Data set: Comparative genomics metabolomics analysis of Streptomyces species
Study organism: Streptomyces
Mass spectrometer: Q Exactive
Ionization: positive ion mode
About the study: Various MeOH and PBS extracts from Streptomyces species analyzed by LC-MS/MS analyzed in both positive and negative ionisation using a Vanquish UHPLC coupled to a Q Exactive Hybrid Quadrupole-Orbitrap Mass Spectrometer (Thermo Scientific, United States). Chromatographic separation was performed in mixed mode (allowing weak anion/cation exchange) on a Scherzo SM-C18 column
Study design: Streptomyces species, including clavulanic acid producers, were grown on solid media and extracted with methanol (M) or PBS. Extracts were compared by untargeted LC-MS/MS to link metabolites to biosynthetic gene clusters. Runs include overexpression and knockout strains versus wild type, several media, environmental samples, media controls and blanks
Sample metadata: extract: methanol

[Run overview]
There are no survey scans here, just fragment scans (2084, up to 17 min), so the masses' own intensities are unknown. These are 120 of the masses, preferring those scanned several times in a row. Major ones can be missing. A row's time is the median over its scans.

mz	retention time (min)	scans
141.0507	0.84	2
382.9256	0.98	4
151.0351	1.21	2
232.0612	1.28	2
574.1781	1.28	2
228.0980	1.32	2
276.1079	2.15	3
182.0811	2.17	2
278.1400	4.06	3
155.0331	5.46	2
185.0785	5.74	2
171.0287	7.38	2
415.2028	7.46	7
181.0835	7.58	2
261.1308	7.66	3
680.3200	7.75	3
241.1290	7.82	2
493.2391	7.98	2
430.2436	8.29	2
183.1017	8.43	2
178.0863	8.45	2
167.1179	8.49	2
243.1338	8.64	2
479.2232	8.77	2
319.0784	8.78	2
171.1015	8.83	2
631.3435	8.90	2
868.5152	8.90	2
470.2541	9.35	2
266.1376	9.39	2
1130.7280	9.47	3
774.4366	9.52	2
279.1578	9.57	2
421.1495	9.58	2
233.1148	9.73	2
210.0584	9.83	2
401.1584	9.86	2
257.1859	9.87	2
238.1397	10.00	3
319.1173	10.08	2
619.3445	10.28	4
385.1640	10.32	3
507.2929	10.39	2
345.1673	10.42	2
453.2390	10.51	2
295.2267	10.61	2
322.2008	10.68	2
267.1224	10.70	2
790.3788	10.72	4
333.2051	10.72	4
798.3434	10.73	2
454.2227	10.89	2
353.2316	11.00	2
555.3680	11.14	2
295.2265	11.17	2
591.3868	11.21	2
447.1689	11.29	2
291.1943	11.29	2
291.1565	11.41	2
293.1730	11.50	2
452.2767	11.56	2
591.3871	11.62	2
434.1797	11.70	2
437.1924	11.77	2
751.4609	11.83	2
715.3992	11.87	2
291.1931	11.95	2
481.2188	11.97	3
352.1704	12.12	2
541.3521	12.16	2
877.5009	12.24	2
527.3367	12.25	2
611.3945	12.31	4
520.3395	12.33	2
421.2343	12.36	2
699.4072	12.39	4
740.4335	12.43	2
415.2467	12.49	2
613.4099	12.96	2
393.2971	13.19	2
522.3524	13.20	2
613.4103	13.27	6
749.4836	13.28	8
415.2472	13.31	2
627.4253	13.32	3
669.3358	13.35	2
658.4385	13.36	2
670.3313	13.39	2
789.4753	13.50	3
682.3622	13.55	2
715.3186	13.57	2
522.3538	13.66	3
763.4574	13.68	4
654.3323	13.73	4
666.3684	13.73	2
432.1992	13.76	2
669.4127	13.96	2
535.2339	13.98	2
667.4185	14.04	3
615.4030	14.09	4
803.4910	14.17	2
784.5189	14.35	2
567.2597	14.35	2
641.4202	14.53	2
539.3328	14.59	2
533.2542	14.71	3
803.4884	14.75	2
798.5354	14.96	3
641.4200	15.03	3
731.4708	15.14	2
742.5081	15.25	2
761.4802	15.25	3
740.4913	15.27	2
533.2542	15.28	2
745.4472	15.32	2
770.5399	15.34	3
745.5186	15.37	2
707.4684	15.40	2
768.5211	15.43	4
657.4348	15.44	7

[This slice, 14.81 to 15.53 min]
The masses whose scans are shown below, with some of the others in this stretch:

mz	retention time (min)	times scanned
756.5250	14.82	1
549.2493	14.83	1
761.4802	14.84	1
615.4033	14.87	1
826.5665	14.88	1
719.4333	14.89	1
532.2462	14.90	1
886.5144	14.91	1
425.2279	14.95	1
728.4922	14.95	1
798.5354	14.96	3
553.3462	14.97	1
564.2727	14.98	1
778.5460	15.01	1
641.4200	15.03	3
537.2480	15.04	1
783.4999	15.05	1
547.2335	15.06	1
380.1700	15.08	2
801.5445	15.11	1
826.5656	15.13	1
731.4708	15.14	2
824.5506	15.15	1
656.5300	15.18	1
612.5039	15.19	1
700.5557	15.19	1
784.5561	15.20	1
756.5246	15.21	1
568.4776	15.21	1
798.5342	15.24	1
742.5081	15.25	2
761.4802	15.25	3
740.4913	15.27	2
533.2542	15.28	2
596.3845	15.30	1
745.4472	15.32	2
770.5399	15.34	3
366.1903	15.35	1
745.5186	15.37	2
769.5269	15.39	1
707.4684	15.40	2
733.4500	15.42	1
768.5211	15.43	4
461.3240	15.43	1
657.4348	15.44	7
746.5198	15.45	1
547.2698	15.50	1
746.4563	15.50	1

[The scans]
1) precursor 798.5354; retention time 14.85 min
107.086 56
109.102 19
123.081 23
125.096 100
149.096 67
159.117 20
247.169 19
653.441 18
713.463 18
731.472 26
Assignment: [M+NH4]+ of C43H72O12; a weak lead is COC(=O)C(C)C1OC(CC2CC(OC)C(C)C3(O2)OC(C)(C2CCC(C)(C4OC(C5OC(O)(COC(C)=O)C(C)CC5C)CC4C)O2)CC3C)CCC1C or something close to it.
Assigned peaks:
- 713.463 C42H65O9+
- 653.441 C40H61O7+
- 247.169 C16H23O2+
- 159.117 C12H15+
- 149.096 C10H13O+
- 125.096 C8H13O+
- 123.081 C8H11O+
- 109.102 C8H13+
- 107.086 C8H11+
Possible structures for C43H72O12 [M+NH4]+ (probability):
- COC(=O)C(C)C1OC(CC2CC(OC)C(C)C3(O2)OC(C)(C2CCC(C)(C4OC(C5OC(O)(COC(C)=O)C(C)CC5C)CC4C)O2)CC3C)CCC1C 27%
- COC1CC(CC2CCC(C)C(C(C)C(=O)O)O2)OC2(OC(C)(C3CCC(C)(C4OC(C5OC(COC(C)=O)(OC)C(C)CC5C)CC4C)O3)CC2C)C1C (in silico) 3%
- not listed 70%

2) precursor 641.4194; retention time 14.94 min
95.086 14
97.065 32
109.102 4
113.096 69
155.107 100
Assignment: [M+H]+ of C42H56O5; best candidate, uncertain: Crassostreaxanthin A acetate, CC(=O)CC1CC(C)C(C)(CC(=O)C(C)=CC=CC(C)=CC=CC=C(C)C=CC=C(C)C#CC2=C(C)CC(OC(C)=O)CC2(C)C)O1.
Assigned peaks:
- 155.107 C9H15O2+
- 113.096 C7H13O+
- 109.102 C8H13+
- 97.065 C6H9O+
- 95.086 C7H11+
Possible structures for C42H56O5 [M+H]+ (probability):
- Crassostreaxanthin A acetate, CC(=O)CC1CC(C)C(C)(CC(=O)C(C)=CC=CC(C)=CC=CC=C(C)C=CC=C(C)C#CC2=C(C)CC(OC(C)=O)CC2(C)C)O1 51%
- not listed 49%

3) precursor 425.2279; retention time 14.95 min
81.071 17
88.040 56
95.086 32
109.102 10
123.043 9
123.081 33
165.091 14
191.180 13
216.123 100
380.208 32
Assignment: Neutral losses: CH3NO to 380.208. Formula candidates: C21H33N2O7+ 0.50. Assuming C21H33N2O7+: fragments: 380.208 C20H30NO6+, 216.123 C10H18NO4+, 191.180 C14H23+, 165.091 C10H13O2+, 123.081 C8H11O+, 123.043 C7H7O2+, 109.102 C8H13+, 95.086 C7H11+, 88.040 C3H6NO2+, 81.071 C6H9+. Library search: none.

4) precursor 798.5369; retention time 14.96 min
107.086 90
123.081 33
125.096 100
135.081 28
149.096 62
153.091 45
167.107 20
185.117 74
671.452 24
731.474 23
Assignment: [M+NH4]+ of C43H72O12; a weak lead is COC(=O)C(C)C1OC(CC2CC(OC)C(C)C3(O2)OC(C)(C2CCC(C)(C4OC(C5OC(O)(COC(C)=O)C(C)CC5C)CC4C)O2)CC3C)CCC1C or something close to it.
Assigned peaks:
- 731.474 C42H67O10+
- 671.452 C40H63O8+
- 185.117 C10H17O3+
- 167.107 C10H15O2+
- 153.091 C9H13O2+
- 149.096 C10H13O+
- 135.081 C9H11O+
- 125.096 C8H13O+
- 123.081 C8H11O+
- 107.086 C8H11+
Possible structures for C43H72O12 [M+NH4]+ (probability):
- COC(=O)C(C)C1OC(CC2CC(OC)C(C)C3(O2)OC(C)(C2CCC(C)(C4OC(C5OC(O)(COC(C)=O)C(C)CC5C)CC4C)O2)CC3C)CCC1C 27%
- COC1CC(CC2CCC(C)C(C(C)C(=O)O)O2)OC2(OC(C)(C3CCC(C)(C4OC(C5OC(COC(C)=O)(OC)C(C)CC5C)CC4C)O3)CC2C)C1C (in silico) 3%
- not listed 70%

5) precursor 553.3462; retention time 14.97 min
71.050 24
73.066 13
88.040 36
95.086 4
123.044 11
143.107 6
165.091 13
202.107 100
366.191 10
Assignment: Low-mass fragments fit 143.107 C8H15O2+, 123.044 C7H7O2+, 88.040 C3H6NO2+, 71.050 C4H7O+. Formula candidates: C27H50N2NaO8+ 0.22. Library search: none.

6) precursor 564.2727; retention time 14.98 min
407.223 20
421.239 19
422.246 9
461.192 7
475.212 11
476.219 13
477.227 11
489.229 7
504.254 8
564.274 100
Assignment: Neutral losses: C2H4O2 to 504.254. No confident formula. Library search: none.

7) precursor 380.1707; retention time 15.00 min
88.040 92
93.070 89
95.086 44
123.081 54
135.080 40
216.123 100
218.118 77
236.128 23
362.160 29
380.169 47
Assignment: Likely formula C19H25NO7 ([M+H]+, ion C19H26NO7+).
Assigned peaks:
- 380.169 precursor
- 362.160 C19H24NO6+ (loss of H2O)
- 236.128 C13H18NO3+
- 218.118 C13H16NO2+
- 216.123 C10H18NO4+
- 135.080 C9H11O+
- 123.081 C8H11O+
- 95.086 C7H11+
- 93.070 C7H9+
- 88.040 C3H6NO2+

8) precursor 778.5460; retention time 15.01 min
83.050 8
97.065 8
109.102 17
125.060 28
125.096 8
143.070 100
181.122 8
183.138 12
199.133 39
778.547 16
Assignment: Tentative composition C44H76NO10+.
Assigned peaks:
- 778.547 precursor
- 199.133 C11H19O3+
- 183.138 C11H19O2+
- 181.122 C11H17O2+
- 143.070 C7H11O3+
- 125.096 C8H13O+
- 125.060 C7H9O2+
- 109.102 C8H13+
- 97.065 C6H9O+
- 83.050 C5H7O+

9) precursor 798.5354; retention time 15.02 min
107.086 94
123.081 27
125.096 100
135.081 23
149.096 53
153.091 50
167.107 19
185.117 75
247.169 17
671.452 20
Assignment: [M+NH4]+ of C43H72O12; a weak lead is COC(=O)C(C)C1OC(CC2CC(OC)C(C)C3(O2)OC(C)(C2CCC(C)(C4OC(C5OC(O)(COC(C)=O)C(C)CC5C)CC4C)O2)CC3C)CCC1C or something close to it.
Assigned peaks:
- 671.452 C40H63O8+
- 247.169 C16H23O2+
- 185.117 C10H17O3+
- 167.107 C10H15O2+
- 153.091 C9H13O2+
- 149.096 C10H13O+
- 135.081 C9H11O+
- 125.096 C8H13O+
- 123.081 C8H11O+
- 107.086 C8H11+
Possible structures for C43H72O12 [M+NH4]+ (probability):
- COC(=O)C(C)C1OC(CC2CC(OC)C(C)C3(O2)OC(C)(C2CCC(C)(C4OC(C5OC(O)(COC(C)=O)C(C)CC5C)CC4C)O2)CC3C)CCC1C 27%
- COC1CC(CC2CCC(C)C(C(C)C(=O)O)O2)OC2(OC(C)(C3CCC(C)(C4OC(C5OC(COC(C)=O)(OC)C(C)CC5C)CC4C)O3)CC2C)C1C (in silico) 3%
- not listed 70%

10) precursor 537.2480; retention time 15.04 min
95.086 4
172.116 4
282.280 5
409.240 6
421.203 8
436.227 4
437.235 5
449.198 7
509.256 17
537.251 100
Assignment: No confident formula. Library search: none.

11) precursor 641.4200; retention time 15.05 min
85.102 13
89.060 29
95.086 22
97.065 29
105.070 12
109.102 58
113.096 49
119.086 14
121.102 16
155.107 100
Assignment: [M+H]+ of C42H56O5; a weak lead is Crassostreaxanthin A acetate, CC(=O)CC1CC(C)C(C)(CC(=O)C(C)=CC=CC(C)=CC=CC=C(C)C=CC=C(C)C#CC2=C(C)CC(OC(C)=O)CC2(C)C)O1 or something close to it. Class: Prenol lipids.
Assigned peaks:
- 155.107 C9H15O2+
- 121.102 C9H13+
- 119.086 C9H11+
- 113.096 C7H13O+
- 109.102 C8H13+
- 105.070 C8H9+
- 97.065 C6H9O+
- 95.086 C7H11+
- 85.102 C6H13+
Possible structures (probability):
- Crassostreaxanthin A acetate, CC(=O)CC1CC(C)C(C)(CC(=O)C(C)=CC=CC(C)=CC=CC=C(C)C=CC=C(C)C#CC2=C(C)CC(OC(C)=O)CC2(C)C)O1 as [M+H]+ 23%
- Fucoxanthin, CC(=O)OC1CC(C)(C)C(=C=CC(C)=CC=CC(C)=CC=CC=C(C)C=CC=C(C)C(=O)CC23OC2(C)CC(O)CC3(C)C)C(C)(O)C1 as [M+H-H2O]+ 16%
- not listed 61%

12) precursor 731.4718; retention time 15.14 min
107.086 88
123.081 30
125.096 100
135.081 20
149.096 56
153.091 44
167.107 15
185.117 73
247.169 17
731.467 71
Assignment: Formula candidates: C42H67O10+ 0.84. Top candidate: [M+H]+ of C42H66O10. Assuming C42H67O10+: fragment formulas: 247.169 C16H23O2+, 185.117 C10H17O3+, 167.107 C10H15O2+, 153.091 C9H13O2+, 149.096 C10H13O+, 135.081 C9H11O+, 125.096 C8H13O+, 123.081 C8H11O+, 107.086 C8H11+. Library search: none.

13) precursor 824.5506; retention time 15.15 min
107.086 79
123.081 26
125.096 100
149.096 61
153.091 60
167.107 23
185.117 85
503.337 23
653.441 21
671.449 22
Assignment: Low-mass fragments fit 149.096 C10H13O+, 125.096 C8H13O+, 123.081 C8H11O+, 107.086 C8H11+. No confident formula. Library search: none.

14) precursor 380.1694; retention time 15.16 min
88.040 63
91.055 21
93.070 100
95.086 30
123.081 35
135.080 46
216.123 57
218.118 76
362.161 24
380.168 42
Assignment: Likely formula C19H25NO7 ([M+H]+, ion C19H26NO7+).
Assigned peaks:
- 380.168 precursor
- 362.161 C19H24NO6+ (loss of H2O)
- 218.118 C13H16NO2+
- 216.123 C10H18NO4+
- 135.080 C9H11O+
- 123.081 C8H11O+
- 95.086 C7H11+
- 93.070 C7H9+
- 91.055 C7H7+
- 88.040 C3H6NO2+

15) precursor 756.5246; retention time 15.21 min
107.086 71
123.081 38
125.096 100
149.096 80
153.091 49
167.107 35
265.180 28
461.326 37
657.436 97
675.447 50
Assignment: [M+NH4]+ of C41H70O11; a weak lead is COCC1(O)OC(C2CC(C)C(C3(C)CCC(C4(C)CC(C)C5(OC(CC6CCC(C)C(C(C)C(=O)O)O6)CC(OC)C5C)O4)O3)O2)C(C)CC1C or something close to it.
Assigned peaks:
- 675.447 C39H63O9+
- 657.436 C39H61O8+
- 461.326 C28H45O5+
- 265.180 C16H25O3+
- 167.107 C10H15O2+
- 153.091 C9H13O2+
- 149.096 C10H13O+
- 125.096 C8H13O+
- 123.081 C8H11O+
- 107.086 C8H11+

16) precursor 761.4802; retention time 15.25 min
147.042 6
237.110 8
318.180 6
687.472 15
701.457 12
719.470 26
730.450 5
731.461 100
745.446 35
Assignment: Elutes with scan 15, and the two masses fit one molecule, C41H70O11, as [M+NH4]+ there and [M+Na]+ here. That would make the ion C41H70NaO11+.

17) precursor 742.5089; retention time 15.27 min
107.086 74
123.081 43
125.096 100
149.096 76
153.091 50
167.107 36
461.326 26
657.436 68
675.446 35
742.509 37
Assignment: [M+NH4]+ of C40H68O11; best candidate, uncertain: Nigericin, COC1CC(CC2CCC(C)C(C(C)C(=O)O)O2)OC2(OC(C)(C3CCC(C)(C4OC(C5OC(O)(CO)C(C)CC5C)CC4C)O3)CC2C)C1C.
Assigned peaks:
- 742.509 precursor
- 461.326 C28H45O5+
- 167.107 C10H15O2+
- 153.091 C9H13O2+
- 149.096 C10H13O+
- 125.096 C8H13O+
- 123.081 C8H11O+
- 107.086 C8H11+
Possible structures for C40H68O11 [M+NH4]+ (probability):
- Nigericin, COC1CC(CC2CCC(C)C(C(C)C(=O)O)O2)OC2(OC(C)(C3CCC(C)(C4OC(C5OC(O)(CO)C(C)CC5C)CC4C)O3)CC2C)C1C 53%
- Abierixin, COC1CC(CC(O)CCC(C)C=C(C)C(=O)O)OC2(OC(C)(C3CCC(C)(C4OC(C5OC(O)(CO)C(C)CC5C)CC4C)O3)CC2C)C1C 12%
- CC1CC(C)C(O)(CO)OC1C1CC(C)C(C2(C)CCC(C3(C)CC(C)C4(OC(CC5CCC(C)C(C(C)C(=O)O)O5)CC(CO)C4C)O3)O2)O1 4%
- not listed 31%

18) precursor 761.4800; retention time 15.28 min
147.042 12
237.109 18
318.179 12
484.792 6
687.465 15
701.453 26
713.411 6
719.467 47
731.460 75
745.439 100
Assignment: Comes out with scan 15, and together they fit one molecule, C41H70O11, as [M+NH4]+ there and [M+Na]+ here. That would make the ion C41H70NaO11+.

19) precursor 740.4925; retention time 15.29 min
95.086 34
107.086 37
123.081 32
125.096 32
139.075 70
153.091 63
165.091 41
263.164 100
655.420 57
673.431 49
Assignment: Likely formula C40H66O11 ([M+NH4]+, ion C40H70NO11+).
Assigned peaks:
- 673.431 C39H61O9+
- 655.420 C39H59O8+
- 263.164 C16H23O3+
- 165.091 C10H13O2+
- 153.091 C9H13O2+
- 139.075 C8H11O2+
- 125.096 C8H13O+
- 123.081 C8H11O+
- 107.086 C8H11+
- 95.086 C7H11+

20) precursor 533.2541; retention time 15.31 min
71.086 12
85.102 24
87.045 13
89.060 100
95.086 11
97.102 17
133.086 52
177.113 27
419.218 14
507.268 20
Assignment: Low-mass fragments fit 133.086 C6H13O3+, 97.102 C7H13+, 95.086 C7H11+, 89.060 C4H9O2+. Often a marker: 133.086 (polyethylene glycol unit), 89.060 (polyethylene glycol unit); isomers are possible. Formula candidates: C32H37O7+ 0.24. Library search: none.

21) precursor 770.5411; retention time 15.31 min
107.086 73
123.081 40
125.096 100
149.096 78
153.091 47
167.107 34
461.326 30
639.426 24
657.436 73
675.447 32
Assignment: Likely formula C42H72O11 ([M+NH4]+, ion C42H76NO11+).
Assigned peaks:
- 675.447 C39H63O9+
- 657.436 C39H61O8+
- 639.426 C39H59O7+
- 461.326 C28H45O5+
- 167.107 C10H15O2+
- 153.091 C9H13O2+
- 149.096 C10H13O+
- 125.096 C8H13O+
- 123.081 C8H11O+
- 107.086 C8H11+

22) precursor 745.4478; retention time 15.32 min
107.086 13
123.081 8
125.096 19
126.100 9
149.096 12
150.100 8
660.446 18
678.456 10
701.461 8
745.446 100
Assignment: Appears at about the same time as scan 19, and together they fit one molecule, C40H66O11, as [M+NH4]+ there and [M+Na]+ here. Without that clue: Neutral losses: CO2 to 701.461. Low-mass fragments fit 149.096 C10H13O+, 125.096 C8H13O+, 123.081 C8H11O+, 107.086 C8H11+. No confident formula. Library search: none.

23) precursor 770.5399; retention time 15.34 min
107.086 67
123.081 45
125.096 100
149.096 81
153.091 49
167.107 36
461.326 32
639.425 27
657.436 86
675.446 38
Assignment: Likely formula C42H72O11 ([M+NH4]+, ion C42H76NO11+).
Assigned peaks:
- 675.446 C39H63O9+
- 657.436 C39H61O8+
- 167.107 C10H15O2+
- 153.091 C9H13O2+
- 149.096 C10H13O+
- 125.096 C8H13O+
- 123.081 C8H11O+
- 107.086 C8H11+

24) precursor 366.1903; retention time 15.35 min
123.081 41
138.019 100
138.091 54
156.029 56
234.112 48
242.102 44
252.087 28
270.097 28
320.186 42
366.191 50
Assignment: Likely formula C19H27NO6 ([M+H]+, ion C19H28NO6+).
Assigned peaks:
- 366.191 precursor
- 320.186 C18H26NO4+ (loss of CH2O2)
- 270.097 C12H16NO6+ (loss of C7H12)
- 252.087 C12H14NO5+
- 242.102 C11H16NO5+
- 234.112 C13H16NO3+
- 156.029 C6H6NO4+
- 138.091 C8H12NO+
- 138.019 C6H4NO3+
- 123.081 C8H11O+
Possible structures for C19H27NO6 [M+H]+ (probability):
- Harzianic acid, CCCC=CC=CC(O)=C1C(=O)C(CC(O)(C(=O)O)C(C)C)N(C)C1=O 45%
- not listed 55%

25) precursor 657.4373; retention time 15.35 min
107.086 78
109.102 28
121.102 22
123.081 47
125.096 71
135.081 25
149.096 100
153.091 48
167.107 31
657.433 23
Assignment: [M+H]+ of C39H60O8; a weak lead is C=CC=CCCC1OC2CCC3(C)OC4C(O)CC5(C)OC(CCC=C(C)C(C)=CC=O)C(C)CC5OC4CC3OC2CCC1(C)O or something close to it.
Assigned peaks:
- 657.433 precursor
- 167.107 C10H15O2+
- 153.091 C9H13O2+
- 149.096 C10H13O+
- 135.081 C9H11O+
- 125.096 C8H13O+
- 123.081 C8H11O+
- 121.102 C9H13+
- 109.102 C8H13+
- 107.086 C8H11+
Possible structures for C39H60O8 [M+H]+ (probability):
- C=CC=CCCC1OC2CCC3(C)OC4C(O)CC5(C)OC(CCC=C(C)C(C)=CC=O)C(C)CC5OC4CC3OC2CCC1(C)O 15%
- C=CC=CCCC1CC(C)(O)CC2OC3CC4OC5CC(C)C(CCC=C(C)C(C)=CC=O)OC5(C)CC(O)C4OC3(C)CCC2O1 10%
- not listed 75%

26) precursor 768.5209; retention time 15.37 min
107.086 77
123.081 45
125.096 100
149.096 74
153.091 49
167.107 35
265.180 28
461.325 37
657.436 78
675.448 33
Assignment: Low-mass fragments fit 149.096 C10H13O+, 125.096 C8H13O+, 123.081 C8H11O+, 107.086 C8H11+. No confident formula. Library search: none.

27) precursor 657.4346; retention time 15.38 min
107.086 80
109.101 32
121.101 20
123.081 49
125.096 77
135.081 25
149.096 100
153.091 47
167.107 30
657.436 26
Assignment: [M+H]+ of C39H60O8; a weak lead is C=CC=CCCC1OC2CCC3(C)OC4C(O)CC5(C)OC(CCC=C(C)C(C)=CC=O)C(C)CC5OC4CC3OC2CCC1(C)O or something close to it.
Assigned peaks:
- 657.436 precursor
- 167.107 C10H15O2+
- 153.091 C9H13O2+
- 149.096 C10H13O+
- 135.081 C9H11O+
- 125.096 C8H13O+
- 123.081 C8H11O+
- 121.101 C9H13+
- 109.101 C8H13+
- 107.086 C8H11+
Possible structures for C39H60O8 [M+H]+ (probability):
- C=CC=CCCC1OC2CCC3(C)OC4C(O)CC5(C)OC(CCC=C(C)C(C)=CC=O)C(C)CC5OC4CC3OC2CCC1(C)O 14%
- C=CC=CCCC1CC(C)(O)CC2OC3CC4OC5CC(C)C(CCC=C(C)C(C)=CC=O)OC5(C)CC(O)C4OC3(C)CCC2O1 10%
- not listed 76%

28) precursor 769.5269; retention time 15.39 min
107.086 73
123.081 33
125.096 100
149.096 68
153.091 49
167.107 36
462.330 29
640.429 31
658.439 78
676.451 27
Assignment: Low-mass fragments fit 149.096 C10H13O+, 125.096 C8H13O+, 123.081 C8H11O+, 107.086 C8H11+. No confident formula. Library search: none.

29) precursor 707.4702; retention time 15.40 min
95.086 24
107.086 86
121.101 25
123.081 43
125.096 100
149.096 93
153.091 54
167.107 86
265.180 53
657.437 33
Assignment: Composition C40H67O10+; not identified further.
Assigned peaks:
- 657.437 C39H61O8+
- 265.180 C16H25O3+
- 167.107 C10H15O2+
- 153.091 C9H13O2+
- 149.096 C10H13O+
- 125.096 C8H13O+
- 123.081 C8H11O+
- 121.101 C9H13+
- 107.086 C8H11+
- 95.086 C7H11+

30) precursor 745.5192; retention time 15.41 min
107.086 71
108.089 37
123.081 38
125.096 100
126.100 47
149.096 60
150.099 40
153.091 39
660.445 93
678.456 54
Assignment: Tentative composition C39H73N2O11+. This ion alone may not settle the call.
Assigned peaks:
- 660.445 C35H64O11+•
- 153.091 C9H13O2+
- 149.096 C10H13O+
- 125.096 C8H13O+
- 123.081 C8H11O+
- 107.086 C8H11+

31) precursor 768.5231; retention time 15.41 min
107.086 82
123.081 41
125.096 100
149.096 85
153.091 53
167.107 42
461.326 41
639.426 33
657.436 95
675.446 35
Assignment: Low-mass fragments fit 149.096 C10H13O+, 125.096 C8H13O+, 123.081 C8H11O+, 107.086 C8H11+. No confident formula. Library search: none.

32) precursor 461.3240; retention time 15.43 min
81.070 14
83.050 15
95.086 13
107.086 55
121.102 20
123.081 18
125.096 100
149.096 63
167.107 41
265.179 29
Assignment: Tentative composition C28H45O5+.
Assigned peaks:
- 167.107 C10H15O2+
- 149.096 C10H13O+
- 125.096 C8H13O+
- 123.081 C8H11O+
- 121.102 C9H13+
- 107.086 C8H11+
- 95.086 C7H11+
- 83.050 C5H7O+
- 81.070 C6H9+

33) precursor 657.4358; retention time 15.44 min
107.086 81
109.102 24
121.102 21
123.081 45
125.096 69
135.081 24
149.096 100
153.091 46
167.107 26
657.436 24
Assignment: Tentative composition C39H61O8+.
Assigned peaks:
- 657.436 precursor
- 167.107 C10H15O2+
- 153.091 C9H13O2+
- 149.096 C10H13O+
- 135.081 C9H11O+
- 125.096 C8H13O+
- 123.081 C8H11O+
- 121.102 C9H13+
- 109.102 C8H13+
- 107.086 C8H11+

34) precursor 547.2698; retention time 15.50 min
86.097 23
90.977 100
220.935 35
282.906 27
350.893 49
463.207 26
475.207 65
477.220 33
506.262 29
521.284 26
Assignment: Low-mass fragments fit 86.097 C5H12N+. No confident formula. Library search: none.

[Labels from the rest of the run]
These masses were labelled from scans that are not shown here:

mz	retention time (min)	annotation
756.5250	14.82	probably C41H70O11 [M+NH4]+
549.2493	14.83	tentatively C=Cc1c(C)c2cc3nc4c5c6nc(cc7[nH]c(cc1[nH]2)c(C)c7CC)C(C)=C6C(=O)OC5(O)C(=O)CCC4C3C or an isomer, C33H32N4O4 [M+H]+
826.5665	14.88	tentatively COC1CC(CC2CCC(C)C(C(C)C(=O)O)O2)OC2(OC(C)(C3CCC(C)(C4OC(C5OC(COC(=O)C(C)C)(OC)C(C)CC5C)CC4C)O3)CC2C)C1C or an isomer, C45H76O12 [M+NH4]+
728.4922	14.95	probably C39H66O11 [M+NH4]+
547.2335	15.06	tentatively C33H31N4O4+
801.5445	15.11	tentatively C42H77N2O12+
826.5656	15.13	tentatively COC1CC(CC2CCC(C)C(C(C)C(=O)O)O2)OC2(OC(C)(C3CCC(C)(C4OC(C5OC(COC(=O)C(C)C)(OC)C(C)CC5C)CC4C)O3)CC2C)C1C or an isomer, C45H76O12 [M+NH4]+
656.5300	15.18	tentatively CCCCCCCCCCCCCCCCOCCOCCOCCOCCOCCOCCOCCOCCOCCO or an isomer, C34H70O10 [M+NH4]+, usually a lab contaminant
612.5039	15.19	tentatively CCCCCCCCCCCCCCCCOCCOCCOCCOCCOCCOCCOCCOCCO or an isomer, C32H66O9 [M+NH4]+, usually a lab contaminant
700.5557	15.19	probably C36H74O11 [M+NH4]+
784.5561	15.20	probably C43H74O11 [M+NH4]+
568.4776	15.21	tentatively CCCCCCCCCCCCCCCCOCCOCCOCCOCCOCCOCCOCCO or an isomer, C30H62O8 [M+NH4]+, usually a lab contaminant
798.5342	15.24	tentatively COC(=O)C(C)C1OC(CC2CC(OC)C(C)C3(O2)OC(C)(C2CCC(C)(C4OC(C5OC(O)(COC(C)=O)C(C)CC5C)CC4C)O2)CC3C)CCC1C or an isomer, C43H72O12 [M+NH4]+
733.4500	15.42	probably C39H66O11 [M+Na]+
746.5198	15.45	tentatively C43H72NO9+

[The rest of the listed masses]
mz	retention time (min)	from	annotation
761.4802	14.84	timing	probably [M+Na]+ of the molecule that gives 756.5250 (C41H70O11)
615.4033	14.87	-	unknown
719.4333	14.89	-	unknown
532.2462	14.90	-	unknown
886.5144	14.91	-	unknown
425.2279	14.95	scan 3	unknown
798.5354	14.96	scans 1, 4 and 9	tentatively COC(=O)C(C)C1OC(CC2CC(OC)C(C)C3(O2)OC(C)(C2CCC(C)(C4OC(C5OC(O)(COC(C)=O)C(C)CC5C)CC4C)O2)CC3C)CCC1C or an isomer, C43H72O12 [M+NH4]+
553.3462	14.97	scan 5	unknown
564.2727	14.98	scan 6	unknown
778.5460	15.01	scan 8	tentatively C44H76NO10+
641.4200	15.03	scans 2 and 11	tentatively Crassostreaxanthin A acetate, C42H56O5 [M+H]+
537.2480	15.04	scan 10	unknown
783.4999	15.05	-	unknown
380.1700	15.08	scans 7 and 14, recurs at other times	probably C19H25NO7 [M+H]+ (perhaps background, or a peak's tail)
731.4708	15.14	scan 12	unknown
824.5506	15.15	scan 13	unknown
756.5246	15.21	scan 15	tentatively COCC1(O)OC(C2CC(C)C(C3(C)CCC(C4(C)CC(C)C5(OC(CC6CCC(C)C(C(C)C(=O)O)O6)CC(OC)C5C)O4)O3)O2)C(C)CC1C or an isomer, C41H70O11 [M+NH4]+
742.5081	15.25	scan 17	tentatively Nigericin, C40H68O11 [M+NH4]+
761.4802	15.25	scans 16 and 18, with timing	probably [M+Na]+ of the molecule that gives 756.5246 (C41H70O11)
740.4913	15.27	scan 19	probably C40H66O11 [M+NH4]+
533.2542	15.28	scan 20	unknown
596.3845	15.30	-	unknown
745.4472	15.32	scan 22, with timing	probably [M+Na]+ of the molecule that gives 740.4913 (C40H66O11)
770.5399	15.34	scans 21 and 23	probably C42H72O11 [M+NH4]+
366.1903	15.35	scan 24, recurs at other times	probably C19H27NO6 [M+H]+ (perhaps background, or a peak's tail)
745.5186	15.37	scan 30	tentatively C39H73N2O11+
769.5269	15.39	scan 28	unknown
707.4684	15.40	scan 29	C40H67O10+
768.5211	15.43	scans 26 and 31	unknown
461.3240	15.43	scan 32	tentatively C28H45O5+
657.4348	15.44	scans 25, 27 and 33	tentatively C=CC=CCCC1OC2CCC3(C)OC4C(O)CC5(C)OC(CCC=C(C)C(C)=CC=O)C(C)CC5OC4CC3OC2CCC1(C)O or an isomer, C39H60O8 [M+H]+
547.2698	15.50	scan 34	unknown
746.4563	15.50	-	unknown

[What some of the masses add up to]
- At 14.82 min, 2 masses probably come from one molecule, C41H70O11: 756.5250 [M+NH4]+ and 761.4802 [M+Na]+.
- At 15.21 min, 2 masses probably come from one molecule, tentatively COCC1(O)OC(C2CC(C)C(C3(C)CCC(C4(C)CC(C)C5(OC(CC6CCC(C)C(C(C)C(=O)O)O6)CC(OC)C5C)O4)O3)O2)C(C)CC1C or an isomer (C41H70O11): 756.5246 [M+NH4]+ and 761.4802 [M+Na]+.
- At 15.27 min, 2 masses probably come from one molecule, C40H66O11: 740.4913 [M+NH4]+ and 745.4472 [M+Na]+.